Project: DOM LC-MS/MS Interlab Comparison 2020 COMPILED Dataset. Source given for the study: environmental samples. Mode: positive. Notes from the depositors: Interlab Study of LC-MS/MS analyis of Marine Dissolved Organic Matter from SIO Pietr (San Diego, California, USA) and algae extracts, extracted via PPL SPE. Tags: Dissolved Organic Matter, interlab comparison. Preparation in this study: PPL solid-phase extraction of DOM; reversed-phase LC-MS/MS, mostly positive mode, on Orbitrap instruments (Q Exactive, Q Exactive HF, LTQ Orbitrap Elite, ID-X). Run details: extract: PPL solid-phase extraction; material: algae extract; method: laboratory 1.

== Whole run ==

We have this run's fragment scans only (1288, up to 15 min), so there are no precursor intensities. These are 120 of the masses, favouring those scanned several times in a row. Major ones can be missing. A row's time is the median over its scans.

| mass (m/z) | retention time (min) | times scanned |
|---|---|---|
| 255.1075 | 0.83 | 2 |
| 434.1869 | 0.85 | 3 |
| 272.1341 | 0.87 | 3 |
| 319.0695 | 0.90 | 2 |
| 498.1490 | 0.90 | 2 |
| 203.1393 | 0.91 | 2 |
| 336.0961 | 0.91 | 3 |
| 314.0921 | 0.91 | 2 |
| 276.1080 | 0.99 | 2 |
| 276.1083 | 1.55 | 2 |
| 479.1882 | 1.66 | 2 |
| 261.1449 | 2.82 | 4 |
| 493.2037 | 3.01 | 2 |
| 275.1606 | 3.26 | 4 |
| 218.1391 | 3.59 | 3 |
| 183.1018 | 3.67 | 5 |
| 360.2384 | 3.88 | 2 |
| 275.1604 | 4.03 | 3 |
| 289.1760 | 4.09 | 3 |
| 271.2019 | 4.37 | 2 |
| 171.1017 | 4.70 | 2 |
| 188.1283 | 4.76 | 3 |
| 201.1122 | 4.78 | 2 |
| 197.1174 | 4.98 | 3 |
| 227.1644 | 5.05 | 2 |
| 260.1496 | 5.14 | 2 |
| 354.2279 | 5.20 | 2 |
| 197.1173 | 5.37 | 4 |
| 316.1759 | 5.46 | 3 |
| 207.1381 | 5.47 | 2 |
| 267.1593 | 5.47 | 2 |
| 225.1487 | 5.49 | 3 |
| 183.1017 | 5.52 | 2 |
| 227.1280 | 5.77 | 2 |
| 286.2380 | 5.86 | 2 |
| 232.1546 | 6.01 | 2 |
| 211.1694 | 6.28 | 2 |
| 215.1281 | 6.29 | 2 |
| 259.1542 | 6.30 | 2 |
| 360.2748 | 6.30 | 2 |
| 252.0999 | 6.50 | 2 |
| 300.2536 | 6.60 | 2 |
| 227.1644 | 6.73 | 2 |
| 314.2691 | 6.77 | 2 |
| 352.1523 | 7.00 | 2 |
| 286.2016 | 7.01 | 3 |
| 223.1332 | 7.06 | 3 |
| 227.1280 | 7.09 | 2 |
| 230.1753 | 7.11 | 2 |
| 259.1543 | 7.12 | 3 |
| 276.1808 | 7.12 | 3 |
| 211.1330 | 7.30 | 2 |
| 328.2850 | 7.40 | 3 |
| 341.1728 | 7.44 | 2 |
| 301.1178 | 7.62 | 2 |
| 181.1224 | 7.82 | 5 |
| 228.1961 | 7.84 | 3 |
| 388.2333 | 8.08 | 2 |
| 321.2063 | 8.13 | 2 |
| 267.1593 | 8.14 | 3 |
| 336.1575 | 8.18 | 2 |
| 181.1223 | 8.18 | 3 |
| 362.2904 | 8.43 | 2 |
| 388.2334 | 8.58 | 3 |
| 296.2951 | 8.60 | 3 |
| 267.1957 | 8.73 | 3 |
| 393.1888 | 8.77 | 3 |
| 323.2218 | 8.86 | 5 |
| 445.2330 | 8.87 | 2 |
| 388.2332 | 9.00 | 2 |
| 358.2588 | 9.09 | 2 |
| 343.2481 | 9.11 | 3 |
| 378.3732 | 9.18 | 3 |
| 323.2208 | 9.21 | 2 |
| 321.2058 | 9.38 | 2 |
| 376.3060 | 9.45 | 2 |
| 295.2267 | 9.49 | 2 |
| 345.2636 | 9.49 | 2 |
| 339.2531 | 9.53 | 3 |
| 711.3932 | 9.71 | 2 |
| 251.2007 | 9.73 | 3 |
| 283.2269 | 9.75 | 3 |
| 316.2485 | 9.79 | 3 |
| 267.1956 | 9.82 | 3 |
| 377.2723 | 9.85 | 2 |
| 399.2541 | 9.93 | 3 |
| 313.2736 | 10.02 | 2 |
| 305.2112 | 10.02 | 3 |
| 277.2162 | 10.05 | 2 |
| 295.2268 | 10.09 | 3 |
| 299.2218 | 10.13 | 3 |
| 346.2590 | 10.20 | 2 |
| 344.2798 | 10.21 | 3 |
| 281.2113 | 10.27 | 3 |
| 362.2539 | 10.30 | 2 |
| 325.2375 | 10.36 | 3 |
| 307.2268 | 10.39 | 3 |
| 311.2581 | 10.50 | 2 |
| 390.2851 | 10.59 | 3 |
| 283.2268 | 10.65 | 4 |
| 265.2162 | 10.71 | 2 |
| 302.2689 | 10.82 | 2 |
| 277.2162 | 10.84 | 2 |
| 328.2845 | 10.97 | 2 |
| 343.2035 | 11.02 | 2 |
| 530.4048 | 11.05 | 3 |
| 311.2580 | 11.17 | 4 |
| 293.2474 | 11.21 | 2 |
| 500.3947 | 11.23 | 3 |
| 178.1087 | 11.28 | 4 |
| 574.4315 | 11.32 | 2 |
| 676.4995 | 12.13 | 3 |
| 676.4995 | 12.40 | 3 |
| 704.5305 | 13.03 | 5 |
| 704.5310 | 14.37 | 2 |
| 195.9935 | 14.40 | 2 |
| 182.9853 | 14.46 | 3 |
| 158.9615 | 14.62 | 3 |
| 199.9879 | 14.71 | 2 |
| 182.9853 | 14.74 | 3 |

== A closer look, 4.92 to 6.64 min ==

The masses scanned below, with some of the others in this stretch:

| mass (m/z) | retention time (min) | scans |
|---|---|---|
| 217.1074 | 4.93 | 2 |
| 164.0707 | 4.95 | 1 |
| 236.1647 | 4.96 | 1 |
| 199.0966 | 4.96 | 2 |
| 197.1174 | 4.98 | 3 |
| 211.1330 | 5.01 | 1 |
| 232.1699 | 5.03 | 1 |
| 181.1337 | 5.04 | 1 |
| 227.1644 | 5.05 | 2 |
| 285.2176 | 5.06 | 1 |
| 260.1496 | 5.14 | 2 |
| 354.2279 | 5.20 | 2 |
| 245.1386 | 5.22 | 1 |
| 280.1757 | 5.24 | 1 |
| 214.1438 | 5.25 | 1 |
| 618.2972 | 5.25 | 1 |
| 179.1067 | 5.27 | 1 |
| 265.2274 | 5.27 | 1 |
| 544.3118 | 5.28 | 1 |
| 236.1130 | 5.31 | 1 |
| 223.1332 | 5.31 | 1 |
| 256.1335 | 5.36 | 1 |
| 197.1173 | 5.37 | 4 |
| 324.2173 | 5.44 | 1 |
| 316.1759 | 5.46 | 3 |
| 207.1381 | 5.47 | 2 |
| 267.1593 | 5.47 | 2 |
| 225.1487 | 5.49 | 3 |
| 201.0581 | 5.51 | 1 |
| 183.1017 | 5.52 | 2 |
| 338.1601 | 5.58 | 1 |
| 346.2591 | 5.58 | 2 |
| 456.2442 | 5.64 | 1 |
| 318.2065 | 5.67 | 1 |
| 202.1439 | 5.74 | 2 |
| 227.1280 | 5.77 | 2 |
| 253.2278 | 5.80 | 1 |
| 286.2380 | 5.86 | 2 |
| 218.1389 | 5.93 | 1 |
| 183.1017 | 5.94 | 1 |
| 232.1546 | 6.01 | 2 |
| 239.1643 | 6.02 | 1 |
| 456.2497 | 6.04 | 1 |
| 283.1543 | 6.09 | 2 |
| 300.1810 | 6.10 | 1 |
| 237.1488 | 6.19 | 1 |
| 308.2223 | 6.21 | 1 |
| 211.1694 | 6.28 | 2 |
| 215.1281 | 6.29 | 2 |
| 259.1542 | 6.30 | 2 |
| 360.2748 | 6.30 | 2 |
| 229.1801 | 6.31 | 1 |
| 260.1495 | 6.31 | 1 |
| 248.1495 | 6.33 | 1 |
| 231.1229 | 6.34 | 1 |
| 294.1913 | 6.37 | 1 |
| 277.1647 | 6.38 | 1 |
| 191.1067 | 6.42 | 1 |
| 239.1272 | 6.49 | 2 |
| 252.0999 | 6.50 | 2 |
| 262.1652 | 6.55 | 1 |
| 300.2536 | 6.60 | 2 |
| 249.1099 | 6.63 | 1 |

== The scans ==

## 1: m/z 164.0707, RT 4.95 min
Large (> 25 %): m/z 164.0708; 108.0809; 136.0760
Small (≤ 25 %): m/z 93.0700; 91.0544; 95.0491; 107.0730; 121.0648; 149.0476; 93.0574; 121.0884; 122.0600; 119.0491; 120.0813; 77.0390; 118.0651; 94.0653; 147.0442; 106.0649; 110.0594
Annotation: Ion C9H10NO2+, likely [M+H]+ of C9H9NO2; structure open.
Fragment ions:
164.0708 C9H10NO2+ (precursor)
149.0476 C8H7NO2+•
147.0442 C9H7O2+ loss of NH3
136.0760 C8H10NO+ loss of CO
122.0600 C7H8NO+ loss of C2H2O
121.0648 C8H9O+ loss of HNCO
120.0813 C8H10N+ loss of CO2
119.0491 C8H7O+ loss of CH3NO
118.0651 C8H8N+ loss of CH2O2
108.0809 C7H10N+ loss of C2O2
107.0730 C7H9N+•
95.0491 C6H7O+ loss of C3H3NO
94.0653 C6H8N+ loss of C3H2O2
93.0700 C7H9+ loss of C2HNO2
91.0544 C7H7+ loss of C2H3NO2
77.0390 C6H5+ loss of C3H5NO2

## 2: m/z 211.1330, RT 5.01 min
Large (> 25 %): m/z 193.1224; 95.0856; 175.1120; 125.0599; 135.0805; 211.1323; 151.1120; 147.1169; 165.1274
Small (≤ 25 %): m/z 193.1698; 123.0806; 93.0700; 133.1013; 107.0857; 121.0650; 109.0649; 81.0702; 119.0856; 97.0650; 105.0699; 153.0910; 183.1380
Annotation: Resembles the [M+H-H2O]+ spectrum of 2-(6-hydroxy-6-methyloctyl)-2H-furan-5-one (CCC(C)(O)CCCCCC1C=CC(=O)O1, m/z 209.1536); the precursor differs by +O -CH2. That gives C12H19O3+. Treat the relationship as a lead only.
Fragment ions:
211.1323 C12H19O3+ (precursor)
193.1224 C12H17O2+ loss of H2O
175.1120 C12H15O+ loss of 2 H2O
165.1274 C11H17O+ loss of CH2O2
153.0910 C9H13O2+ loss of C3H6O
151.1120 C10H15O+ loss of C2H4O2
147.1169 C11H15+ loss of CH2O2 + H2O
135.0805 C9H11O+ loss of C3H8O2
133.1013 C10H13+ loss of C2H6O3
125.0599 C7H9O2+ loss of C5H10O
123.0806 C8H11O+ loss of C4H8O2
121.0650 C8H9O+ loss of C4H10O2
119.0856 C9H11+ loss of C3H8O3
109.0649 C7H9O+
107.0857 C8H11+
105.0699 C8H9+
97.0650 C6H9O+
95.0856 C7H11+
93.0700 C7H9+
81.0702 C6H9+

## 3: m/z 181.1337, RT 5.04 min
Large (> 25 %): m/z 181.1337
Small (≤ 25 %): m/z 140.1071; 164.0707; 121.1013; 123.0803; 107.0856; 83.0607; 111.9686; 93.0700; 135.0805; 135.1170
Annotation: The ion is C10H17N2O+.
Fragment ions:
181.1337 C10H17N2O+ (precursor)
140.1071 C8H14NO+ loss of C2H3N
135.0805 C9H11O+ loss of CH6N2
123.0803 C8H11O+ loss of C2H6N2
107.0856 C8H11+ loss of C2H6N2O
93.0700 C7H9+ loss of C3H8N2O
83.0607 C4H7N2+ loss of C6H10O

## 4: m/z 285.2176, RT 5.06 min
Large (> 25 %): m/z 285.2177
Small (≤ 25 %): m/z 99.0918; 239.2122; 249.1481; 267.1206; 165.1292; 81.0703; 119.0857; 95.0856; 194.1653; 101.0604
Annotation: Ion C15H29N2O3+, likely [M+H]+ of C15H28N2O3; structure open.
Fragment ions:
285.2177 C15H29N2O3+ (precursor)
239.2122 C14H27N2O+ loss of CH2O2
119.0857 C9H11+
99.0918 C5H11N2+
81.0703 C6H9+

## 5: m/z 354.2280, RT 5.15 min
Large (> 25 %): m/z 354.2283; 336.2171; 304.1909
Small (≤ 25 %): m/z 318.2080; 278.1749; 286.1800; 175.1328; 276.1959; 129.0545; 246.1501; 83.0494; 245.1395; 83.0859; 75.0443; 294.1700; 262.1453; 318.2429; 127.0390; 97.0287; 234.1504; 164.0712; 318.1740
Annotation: Ion C19H32NO5+, likely [M+H]+ of C19H31NO5; structure open.
Fragment ions:
354.2283 C19H32NO5+ (precursor)
336.2171 C19H30NO4+ loss of H2O
304.1909 C18H26NO3+
294.1700 C16H24NO4+ loss of C3H8O
286.1800 C18H24NO2+
278.1749 C16H24NO3+ loss of C3H8O2
276.1959 C17H26NO2+ loss of C2H6O3
245.1395 C12H21O5+
175.1328 C9H19O3+
164.0712 C9H10NO2+
129.0545 C6H9O3+
127.0390 C6H7O3+
97.0287 C5H5O2+
83.0859 C6H11+
83.0494 C5H7O+
75.0443 C3H7O2+

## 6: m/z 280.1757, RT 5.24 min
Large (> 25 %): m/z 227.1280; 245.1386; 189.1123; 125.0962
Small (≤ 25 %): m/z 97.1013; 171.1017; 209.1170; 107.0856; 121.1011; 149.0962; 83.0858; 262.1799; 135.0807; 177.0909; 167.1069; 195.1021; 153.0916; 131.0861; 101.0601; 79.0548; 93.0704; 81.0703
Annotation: Ion C12H26NO6+, likely [M+NH4]+ of C12H22O6; structure open.
Fragment ions:
245.1386 C12H21O5+ loss of H2O + NH3
227.1280 C12H19O4+ loss of 2 H2O + NH3
209.1170 C12H17O3+
189.1123 C9H17O4+ loss of C3H9NO2
177.0909 C11H13O2+
171.1017 C9H15O3+
167.1069 C10H15O2+
149.0962 C10H13O+
135.0807 C9H11O+
125.0962 C8H13O+
107.0856 C8H11+
97.1013 C7H13+
83.0858 C6H11+

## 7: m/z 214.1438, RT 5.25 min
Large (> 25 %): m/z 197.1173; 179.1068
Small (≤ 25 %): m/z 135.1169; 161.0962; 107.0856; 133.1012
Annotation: [M+NH4]+ of C11H16O3, probably Loliolide, CC1(C)CC(O)CC2(C)OC(=O)C=C12.
Ranked candidates for C11H16O3 [M+NH4]+:
Loliolide, CC1(C)CC(O)CC2(C)OC(=O)C=C12 0.77
8-hydroxy-5,5-dimethyl-4-oxatricyclo[5.2.1.02,6]decan-3-one, CC1(C)OC(=O)C2C3CC(O)C(C3)C21 0.07
not listed 0.16
Fragment ions:
197.1173 C11H17O3+ loss of NH3
179.1068 C11H15O2+ loss of H2O + NH3
161.0962 C11H13O+ loss of 2 H2O + NH3
135.1169 C10H15+ loss of CH5NO3
133.1012 C10H13+
107.0856 C8H11+

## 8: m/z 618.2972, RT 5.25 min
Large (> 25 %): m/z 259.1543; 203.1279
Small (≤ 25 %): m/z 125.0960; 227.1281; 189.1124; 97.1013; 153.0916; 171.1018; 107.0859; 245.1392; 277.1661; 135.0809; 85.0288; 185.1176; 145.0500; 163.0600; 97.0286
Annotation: The ion is C25H48NO16+.
Fragment ions:
259.1543 C13H23O5+
245.1392 C12H21O5+
227.1281 C12H19O4+
203.1279 C10H19O4+
189.1124 C9H17O4+
171.1018 C9H15O3+
153.0916 C9H13O2+
135.0809 C9H11O+
125.0960 C8H13O+
107.0859 C8H11+
97.1013 C7H13+
85.0288 C4H5O2+

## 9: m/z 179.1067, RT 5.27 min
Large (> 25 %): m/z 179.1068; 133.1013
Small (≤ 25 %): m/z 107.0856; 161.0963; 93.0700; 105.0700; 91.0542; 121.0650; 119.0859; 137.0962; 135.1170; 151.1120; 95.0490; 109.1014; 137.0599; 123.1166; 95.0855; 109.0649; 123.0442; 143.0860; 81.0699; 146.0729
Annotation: Appears at about the same time as scan 7, and the two masses fit one molecule, C11H16O3, as [M+NH4]+ there and [M+H-H2O]+ here. That would make the ion C11H15O2+.
Fragment ions:
179.1068 C11H15O2+ (precursor)
161.0963 C11H13O+ loss of H2O
151.1120 C10H15O+ loss of CO
143.0860 C11H11+ loss of 2 H2O
137.0962 C9H13O+ loss of C2H2O
137.0599 C8H9O2+ loss of C3H6
135.1170 C10H15+ loss of CO2
133.1013 C10H13+ loss of CH2O2
123.1166 C9H15+ loss of C2O2
123.0442 C7H7O2+ loss of C4H8
121.0650 C8H9O+ loss of C3H6O
119.0859 C9H11+ loss of C2H4O2
109.1014 C8H13+ loss of C3H2O2
109.0649 C7H9O+ loss of C4H6O
107.0856 C8H11+ loss of C3H4O2
105.0700 C8H9+ loss of C3H6O2
95.0855 C7H11+ loss of C4H4O2
95.0490 C6H7O+ loss of C5H8O
93.0700 C7H9+ loss of C4H6O2
91.0542 C7H7+ loss of C4H8O2
81.0699 C6H9+ loss of C5H6O2

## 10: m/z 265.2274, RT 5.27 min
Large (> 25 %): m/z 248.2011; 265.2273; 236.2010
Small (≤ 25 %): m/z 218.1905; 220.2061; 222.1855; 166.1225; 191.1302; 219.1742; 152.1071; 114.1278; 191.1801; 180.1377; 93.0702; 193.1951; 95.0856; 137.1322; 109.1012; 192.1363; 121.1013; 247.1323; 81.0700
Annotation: The ion is C16H29N2O+.
Fragment ions:
265.2273 C16H29N2O+ (precursor)
248.2011 C16H26NO+ loss of NH3
236.2010 C15H26NO+ loss of CH3N
222.1855 C14H24NO+ loss of C2H5N
220.2061 C15H26N+ loss of CH3NO
219.1742 C15H23O+ loss of CH6N2
218.1905 C15H24N+ loss of CH5NO
166.1225 C10H16NO+ loss of C6H13N

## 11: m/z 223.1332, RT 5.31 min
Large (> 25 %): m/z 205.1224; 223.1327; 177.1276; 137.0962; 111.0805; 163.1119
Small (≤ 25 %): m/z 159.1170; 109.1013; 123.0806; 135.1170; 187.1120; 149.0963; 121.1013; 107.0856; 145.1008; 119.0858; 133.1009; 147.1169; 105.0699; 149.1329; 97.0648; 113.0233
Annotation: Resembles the [M+H-H2O]+ spectrum of 2-(6-hydroxy-6-methyloctyl)-2H-furan-5-one (CCC(C)(O)CCCCCC1C=CC(=O)O1, m/z 209.1536); the precursor differs by +O -H2. That gives C13H19O3+. Probably CH2 oxidized to a carbonyl; the site is not known. The scaffold is a hypothesis.
Fragment ions:
223.1327 C13H19O3+ (precursor)
205.1224 C13H17O2+ loss of H2O
187.1120 C13H15O+ loss of 2 H2O
177.1276 C12H17O+ loss of CH2O2
163.1119 C11H15O+ loss of C2H4O2
149.1329 C11H17+ loss of C2H2O3
149.0963 C10H13O+ loss of C3H6O2
147.1169 C11H15+ loss of C2H4O3
145.1008 C11H13+ loss of C2H6O3
137.0962 C9H13O+ loss of C4H6O2
135.1170 C10H15+ loss of C3H4O3
133.1009 C10H13+ loss of C3H6O3
123.0806 C8H11O+
119.0858 C9H11+
113.0233 C5H5O3+
111.0805 C7H11O+
109.1013 C8H13+
107.0856 C8H11+
105.0699 C8H9+
97.0648 C6H9O+

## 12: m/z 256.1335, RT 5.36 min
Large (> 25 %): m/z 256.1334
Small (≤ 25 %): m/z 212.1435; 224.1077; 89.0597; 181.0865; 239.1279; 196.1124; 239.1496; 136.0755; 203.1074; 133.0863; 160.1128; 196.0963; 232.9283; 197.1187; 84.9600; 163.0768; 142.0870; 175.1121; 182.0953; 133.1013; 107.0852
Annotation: The ion is C16H18NO2+.
Fragment ions:
256.1334 C16H18NO2+ (precursor)
224.1077 C15H14NO+ loss of CH4O
212.1435 C15H18N+ loss of CO2
203.1074 C13H15O2+ loss of C3H3N
196.1124 C14H14N+ loss of C2H4O2
175.1121 C12H15O+ loss of C4H3NO
160.1128 C11H14N+ loss of C5H4O2
142.0870 C7H12NO2+
136.0755 C8H10NO+
133.1013 C10H13+
107.0852 C8H11+

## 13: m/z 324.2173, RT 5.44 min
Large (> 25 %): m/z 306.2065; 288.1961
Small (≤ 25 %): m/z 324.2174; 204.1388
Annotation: Ion C18H30NO4+, likely [M+H]+ of C18H29NO4; structure open.
Fragment ions:
324.2174 C18H30NO4+ (precursor)
306.2065 C18H28NO3+ loss of H2O
288.1961 C18H26NO2+ loss of 2 H2O

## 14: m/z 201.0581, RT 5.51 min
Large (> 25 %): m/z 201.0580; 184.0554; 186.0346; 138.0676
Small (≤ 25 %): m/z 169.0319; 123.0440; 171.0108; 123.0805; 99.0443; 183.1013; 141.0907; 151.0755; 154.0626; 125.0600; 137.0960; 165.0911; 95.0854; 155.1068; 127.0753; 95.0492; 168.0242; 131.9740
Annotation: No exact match. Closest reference: Methiocarb-sulfoxide phenol, Cc1cc(O)cc(C)c1S(C)=O ([M+H]+ 185.0631), shifted by +15.9949 (+O). Likely C9H12O3S, observed as [M+H]+. Reads as an extra oxygen (hydroxylated or oxidized form). The link is tentative.
Fragment ions:
201.0580 C9H13O3S+ (precursor)
186.0346 C8H10O3S+•
184.0554 C9H12O2S+•
169.0319 C8H9O2S+ loss of CH4O
138.0676 C8H10O2+•
125.0600 C7H9O2+ loss of C2H4OS
123.0805 C8H11O+ loss of CH2O2S
123.0440 C7H7O2+ loss of C2H6OS
95.0492 C6H7O+

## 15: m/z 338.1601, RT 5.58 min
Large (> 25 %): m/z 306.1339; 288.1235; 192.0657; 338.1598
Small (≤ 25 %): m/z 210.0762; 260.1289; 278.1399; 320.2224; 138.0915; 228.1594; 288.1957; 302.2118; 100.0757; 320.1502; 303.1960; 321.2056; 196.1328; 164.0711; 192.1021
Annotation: Ion C17H24NO6+, likely [M+H]+ of C17H23NO6; structure open.
Fragment ions:
338.1598 C17H24NO6+ (precursor)
306.1339 C16H20NO5+ loss of CH4O
288.1235 C16H18NO4+
278.1399 C15H20NO4+ loss of C2H4O2
260.1289 C15H18NO3+ loss of C2H6O3
210.0762 C10H12NO4+
192.0657 C10H10NO3+
138.0915 C8H12NO+
100.0757 C5H10NO+

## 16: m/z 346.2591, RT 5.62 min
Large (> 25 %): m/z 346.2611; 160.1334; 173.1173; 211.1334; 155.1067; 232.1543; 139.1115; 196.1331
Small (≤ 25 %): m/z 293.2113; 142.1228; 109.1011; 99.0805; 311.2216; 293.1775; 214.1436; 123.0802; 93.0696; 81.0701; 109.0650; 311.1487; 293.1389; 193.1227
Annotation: Ion C18H36NO5+, likely [M+H]+ of C18H35NO5; structure open.
Fragment ions:
346.2611 C18H36NO5+ (precursor)
311.2216 C18H31O4+ loss of H2O + NH3
293.2113 C18H29O3+ loss of 2 H2O + NH3
232.1543 C11H22NO4+
214.1436 C11H20NO3+
173.1173 C9H17O3+
160.1334 C8H18NO2+
155.1067 C9H15O2+
142.1228 C8H16NO+
139.1115 C9H15O+
123.0802 C8H11O+
109.1011 C8H13+
109.0650 C7H9O+
99.0805 C6H11O+
93.0696 C7H9+
81.0701 C6H9+

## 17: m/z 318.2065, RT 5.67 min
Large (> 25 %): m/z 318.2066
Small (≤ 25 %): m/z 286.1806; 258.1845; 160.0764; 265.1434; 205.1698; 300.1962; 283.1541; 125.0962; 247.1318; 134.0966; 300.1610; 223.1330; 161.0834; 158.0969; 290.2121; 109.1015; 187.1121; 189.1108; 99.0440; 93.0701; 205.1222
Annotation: The ion is C19H28NO3+.
Fragment ions:
318.2066 C19H28NO3+ (precursor)
300.1962 C19H26NO2+ loss of H2O
290.2121 C18H28NO2+ loss of CO
286.1806 C18H24NO2+ loss of CH4O
258.1845 C17H24NO+ loss of C2H4O2
223.1330 C13H19O3+ loss of C6H9N
205.1222 C13H17O2+
187.1121 C13H15O+
160.0764 C10H10NO+
158.0969 C11H12N+
134.0966 C9H12N+
125.0962 C8H13O+
109.1015 C8H13+
99.0440 C5H7O2+
93.0701 C7H9+

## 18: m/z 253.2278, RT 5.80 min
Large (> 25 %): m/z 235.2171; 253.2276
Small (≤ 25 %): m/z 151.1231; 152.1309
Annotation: The ion is C15H29N2O+.
Fragment ions:
253.2276 C15H29N2O+ (precursor)
235.2171 C15H27N2+ loss of H2O
151.1231 C9H15N2+

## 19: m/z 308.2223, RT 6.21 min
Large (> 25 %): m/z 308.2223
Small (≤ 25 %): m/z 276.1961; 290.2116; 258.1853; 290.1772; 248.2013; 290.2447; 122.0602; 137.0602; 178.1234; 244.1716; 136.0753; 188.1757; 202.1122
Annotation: Ion C18H30NO3+, likely [M+H]+ of C18H29NO3; structure open.
Fragment ions:
308.2223 C18H30NO3+ (precursor)
290.2116 C18H28NO2+ loss of H2O
276.1961 C17H26NO2+ loss of CH4O
258.1853 C17H24NO+
248.2013 C16H26NO+ loss of C2H4O2
137.0602 C8H9O2+
122.0602 C7H8NO+

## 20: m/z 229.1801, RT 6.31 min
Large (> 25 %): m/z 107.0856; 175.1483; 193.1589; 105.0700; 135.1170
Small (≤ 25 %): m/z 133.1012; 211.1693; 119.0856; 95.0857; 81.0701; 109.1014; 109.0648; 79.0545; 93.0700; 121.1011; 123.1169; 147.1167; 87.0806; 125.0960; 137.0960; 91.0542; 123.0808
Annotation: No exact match. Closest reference: 3-hydroxylauric acid, CCCCCCCCCC(O)CC(=O)O ([M+H]+ 217.1798), shifted by +12.0000 (+C). Likely C13H24O3, observed as [M+H]+. The formula is firmer than the structure.
Fragment ions:
211.1693 C13H23O2+ loss of H2O
193.1589 C13H21O+ loss of 2 H2O
175.1483 C13H19+ loss of 3 H2O
147.1167 C11H15+
135.1170 C10H15+
133.1012 C10H13+
125.0960 C8H13O+
123.1169 C9H15+
123.0808 C8H11O+
119.0856 C9H11+
109.1014 C8H13+
109.0648 C7H9O+
107.0856 C8H11+
105.0700 C8H9+
95.0857 C7H11+
93.0700 C7H9+
91.0542 C7H7+
81.0701 C6H9+
79.0545 C6H7+

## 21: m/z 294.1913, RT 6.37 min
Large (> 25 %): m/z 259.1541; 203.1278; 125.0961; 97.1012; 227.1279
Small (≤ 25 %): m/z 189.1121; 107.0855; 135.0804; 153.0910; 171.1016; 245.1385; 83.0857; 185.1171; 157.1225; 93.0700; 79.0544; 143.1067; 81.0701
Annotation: Ion C13H28NO6+, likely [M+NH4]+ of C13H24O6; structure open.
Ranked candidates for C13H24O6 [M+NH4]+:
9-O-(2,3-dihydroxypropyl) 1-O-methyl nonanedioate, COC(=O)CCCCCCCC(=O)OCC(O)CO (in silico) 0.09
COC(=O)CCCCCCCC(=O)OC(CO)CO (in silico) 0.03
not listed 0.88
Fragment ions:
259.1541 C13H23O5+ loss of H2O + NH3
245.1385 C12H21O5+
227.1279 C12H19O4+
203.1278 C10H19O4+ loss of C3H9NO2
189.1121 C9H17O4+
185.1171 C10H17O3+
157.1225 C9H17O2+
153.0910 C9H13O2+
135.0804 C9H11O+
125.0961 C8H13O+
107.0855 C8H11+
97.1012 C7H13+
83.0857 C6H11+

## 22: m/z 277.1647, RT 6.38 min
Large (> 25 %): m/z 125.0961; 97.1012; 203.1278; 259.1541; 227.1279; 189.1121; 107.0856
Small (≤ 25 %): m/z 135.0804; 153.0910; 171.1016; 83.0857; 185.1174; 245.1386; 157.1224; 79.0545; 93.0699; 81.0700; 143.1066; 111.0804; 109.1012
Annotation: Elutes with scan 21, and together they fit one molecule, C13H24O6, as [M+NH4]+ there and [M+H]+ here. So this ion is probably C13H25O6+.
Ranked candidates for C13H24O6 [M+H]+:
9-O-(2,3-dihydroxypropyl) 1-O-methyl nonanedioate, COC(=O)CCCCCCCC(=O)OCC(O)CO (in silico) 0.14
not listed 0.86
Fragment ions:
259.1541 C13H23O5+ loss of H2O
245.1386 C12H21O5+ loss of CH4O
227.1279 C12H19O4+
203.1278 C10H19O4+ loss of C3H6O2
189.1121 C9H17O4+ loss of C4H8O2
185.1174 C10H17O3+ loss of C3H8O3
171.1016 C9H15O3+
157.1224 C9H17O2+
135.0804 C9H11O+
125.0961 C8H13O+
107.0856 C8H11+
97.1012 C7H13+
93.0699 C7H9+
83.0857 C6H11+
81.0700 C6H9+
79.0545 C6H7+

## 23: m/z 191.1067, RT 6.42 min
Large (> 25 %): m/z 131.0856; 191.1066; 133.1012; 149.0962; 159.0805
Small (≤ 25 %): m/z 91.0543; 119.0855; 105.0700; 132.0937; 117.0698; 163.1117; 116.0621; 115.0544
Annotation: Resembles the [M+H-H2O]+ spectrum of Methyl jasmonate (CCC=CCC1C(=O)CCC1CC(=O)OC, m/z 207.1380); the precursor differs by -CH4. That gives C12H15O2+. Treat the relationship as a lead only.
Fragment ions:
191.1066 C12H15O2+ (precursor)
159.0805 C11H11O+ loss of CH4O
149.0962 C10H13O+ loss of C2H2O
133.1012 C10H13+ loss of C2H2O2
131.0856 C10H11+ loss of C2H4O2
119.0855 C9H11+ loss of C3H4O2
117.0698 C9H9+ loss of C3H6O2
115.0544 C9H7+ loss of C3H8O2
105.0700 C8H9+ loss of C4H6O2
91.0543 C7H7+

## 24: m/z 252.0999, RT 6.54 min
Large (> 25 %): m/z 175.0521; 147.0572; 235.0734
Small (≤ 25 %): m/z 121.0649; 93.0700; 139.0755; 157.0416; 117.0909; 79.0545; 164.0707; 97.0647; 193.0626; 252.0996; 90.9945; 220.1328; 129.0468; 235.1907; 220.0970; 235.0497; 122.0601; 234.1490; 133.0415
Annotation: Ion C10H19ClNO4+, likely [M+NH4]+ of C10H15ClO4; structure open.
Fragment ions:
252.0996 C10H19ClNO4+ (precursor)
235.0734 C10H16ClO4+ loss of NH3
193.0626 C8H14ClO3+ loss of C2H5NO
175.0521 C8H12ClO2+ loss of C2H7NO2
157.0416 C8H10ClO+
147.0572 C7H12ClO+
139.0755 C8H11O2+
121.0649 C8H9O+
117.0909 C6H13O2+
97.0647 C6H9O+
93.0700 C7H9+
90.9945 C3H4ClO+
79.0545 C6H7+

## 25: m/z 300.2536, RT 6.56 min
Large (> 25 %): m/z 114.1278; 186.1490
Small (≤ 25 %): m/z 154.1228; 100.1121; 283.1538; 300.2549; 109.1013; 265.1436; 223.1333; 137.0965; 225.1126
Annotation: Best ion formula, uncertain: C17H34NO3+.
Fragment ions:
300.2549 C17H34NO3+ (precursor)
186.1490 C10H20NO2+
154.1228 C9H16NO+
114.1278 C7H16N+
109.1013 C8H13+
100.1121 C6H14N+

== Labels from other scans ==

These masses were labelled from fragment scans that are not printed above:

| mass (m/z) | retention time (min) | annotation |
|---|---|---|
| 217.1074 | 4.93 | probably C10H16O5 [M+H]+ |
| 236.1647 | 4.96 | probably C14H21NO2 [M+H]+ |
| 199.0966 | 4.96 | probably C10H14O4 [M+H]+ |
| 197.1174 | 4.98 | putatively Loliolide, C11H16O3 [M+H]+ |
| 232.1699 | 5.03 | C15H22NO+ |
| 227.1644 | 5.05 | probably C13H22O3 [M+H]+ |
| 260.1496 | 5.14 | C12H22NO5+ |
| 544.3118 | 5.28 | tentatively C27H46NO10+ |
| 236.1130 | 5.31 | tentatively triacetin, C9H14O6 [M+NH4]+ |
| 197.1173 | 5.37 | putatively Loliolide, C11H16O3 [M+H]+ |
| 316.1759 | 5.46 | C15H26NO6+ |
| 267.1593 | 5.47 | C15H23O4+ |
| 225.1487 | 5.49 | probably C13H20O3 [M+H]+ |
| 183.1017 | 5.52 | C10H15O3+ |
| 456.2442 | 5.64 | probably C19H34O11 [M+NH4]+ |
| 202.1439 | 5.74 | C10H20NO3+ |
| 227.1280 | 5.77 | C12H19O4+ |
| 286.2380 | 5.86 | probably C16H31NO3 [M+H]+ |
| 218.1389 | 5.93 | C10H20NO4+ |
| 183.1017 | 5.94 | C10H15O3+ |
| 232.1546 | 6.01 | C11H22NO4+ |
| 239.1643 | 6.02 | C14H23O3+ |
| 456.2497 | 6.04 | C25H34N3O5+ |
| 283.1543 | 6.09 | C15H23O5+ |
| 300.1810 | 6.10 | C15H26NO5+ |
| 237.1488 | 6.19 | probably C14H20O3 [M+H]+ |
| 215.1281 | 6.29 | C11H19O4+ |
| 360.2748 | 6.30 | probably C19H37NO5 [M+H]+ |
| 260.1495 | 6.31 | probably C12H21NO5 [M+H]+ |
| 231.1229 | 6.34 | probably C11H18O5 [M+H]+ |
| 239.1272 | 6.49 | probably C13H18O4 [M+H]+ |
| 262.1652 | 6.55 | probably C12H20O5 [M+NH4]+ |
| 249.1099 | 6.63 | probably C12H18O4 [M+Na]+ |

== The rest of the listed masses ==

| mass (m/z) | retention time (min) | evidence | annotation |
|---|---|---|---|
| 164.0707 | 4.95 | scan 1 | probably C9H9NO2 [M+H]+ |
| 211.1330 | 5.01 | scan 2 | C12H19O3+ |
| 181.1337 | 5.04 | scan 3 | C10H17N2O+ |
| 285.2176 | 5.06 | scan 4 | probably C15H28N2O3 [M+H]+ |
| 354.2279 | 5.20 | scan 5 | probably C19H31NO5 [M+H]+ |
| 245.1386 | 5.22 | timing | probably [M+H-H2O]+ of the molecule that gives 280.1757 (C12H22O6) |
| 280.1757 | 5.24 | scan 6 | probably C12H22O6 [M+NH4]+ |
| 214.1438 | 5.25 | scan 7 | likely Loliolide, C11H16O3 [M+NH4]+ |
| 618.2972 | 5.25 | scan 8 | C25H48NO16+ |
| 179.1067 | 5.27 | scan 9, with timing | probably [M+H-H2O]+ of the molecule that gives 214.1438 (likely Loliolide) |
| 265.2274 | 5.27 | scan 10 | C16H29N2O+ |
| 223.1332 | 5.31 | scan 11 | C13H19O3+ |
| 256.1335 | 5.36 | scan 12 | C16H18NO2+ |
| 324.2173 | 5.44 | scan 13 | probably C18H29NO4 [M+H]+ |
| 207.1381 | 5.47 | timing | probably [M+H-H2O]+ of the molecule that gives 225.1487 (C13H20O3) |
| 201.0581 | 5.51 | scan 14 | probably C9H12O3S [M+H]+ |
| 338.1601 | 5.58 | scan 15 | probably C17H23NO6 [M+H]+ |
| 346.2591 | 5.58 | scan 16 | probably C18H35NO5 [M+H]+ |
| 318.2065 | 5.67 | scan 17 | C19H28NO3+ |
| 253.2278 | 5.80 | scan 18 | C15H29N2O+ |
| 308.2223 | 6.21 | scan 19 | probably C18H29NO3 [M+H]+ |
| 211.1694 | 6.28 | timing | probably [M+H-H2O]+ of the molecule that gives 229.1801 (C13H24O3) |
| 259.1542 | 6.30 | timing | probably [M+H-H2O]+ of the molecule that gives 277.1647 (C13H24O6) |
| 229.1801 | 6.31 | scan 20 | probably C13H24O3 [M+H]+ |
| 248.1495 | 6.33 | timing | probably [M+NH4]+ of the molecule that gives 231.1229 (C11H18O5) |
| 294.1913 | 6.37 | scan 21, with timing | probably [M+NH4]+ of the molecule that gives 277.1647 (C13H24O6) |
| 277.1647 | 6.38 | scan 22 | probably C13H24O6 [M+H]+ |
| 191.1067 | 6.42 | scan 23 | C12H15O2+ |
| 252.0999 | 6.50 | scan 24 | probably C10H15ClO4 [M+NH4]+ |
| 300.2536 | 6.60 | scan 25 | tentatively C17H34NO3+ |

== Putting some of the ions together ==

- At 5.24 min, 2 masses probably come from one molecule, C12H22O6: 280.1757 [M+NH4]+ and 245.1386 [M+H-H2O]+.
- At 5.25 min, 2 masses probably come from one molecule, likely Loliolide (C11H16O3): 214.1438 [M+NH4]+ and 179.1067 [M+H-H2O]+.
- At 5.49 min, 2 masses probably come from one molecule, C13H20O3: 225.1487 [M+H]+ and 207.1381 [M+H-H2O]+.
- At 6.31 min, 2 masses probably come from one molecule, C13H24O3: 229.1801 [M+H]+ and 211.1694 [M+H-H2O]+.
- At 6.34 min, 2 masses probably come from one molecule, C11H18O5: 231.1229 [M+H]+ and 248.1495 [M+NH4]+.
- At 6.38 min, 3 masses probably come from one molecule, C13H24O6: 277.1647 [M+H]+, 294.1913 [M+NH4]+ and 259.1542 [M+H-H2O]+.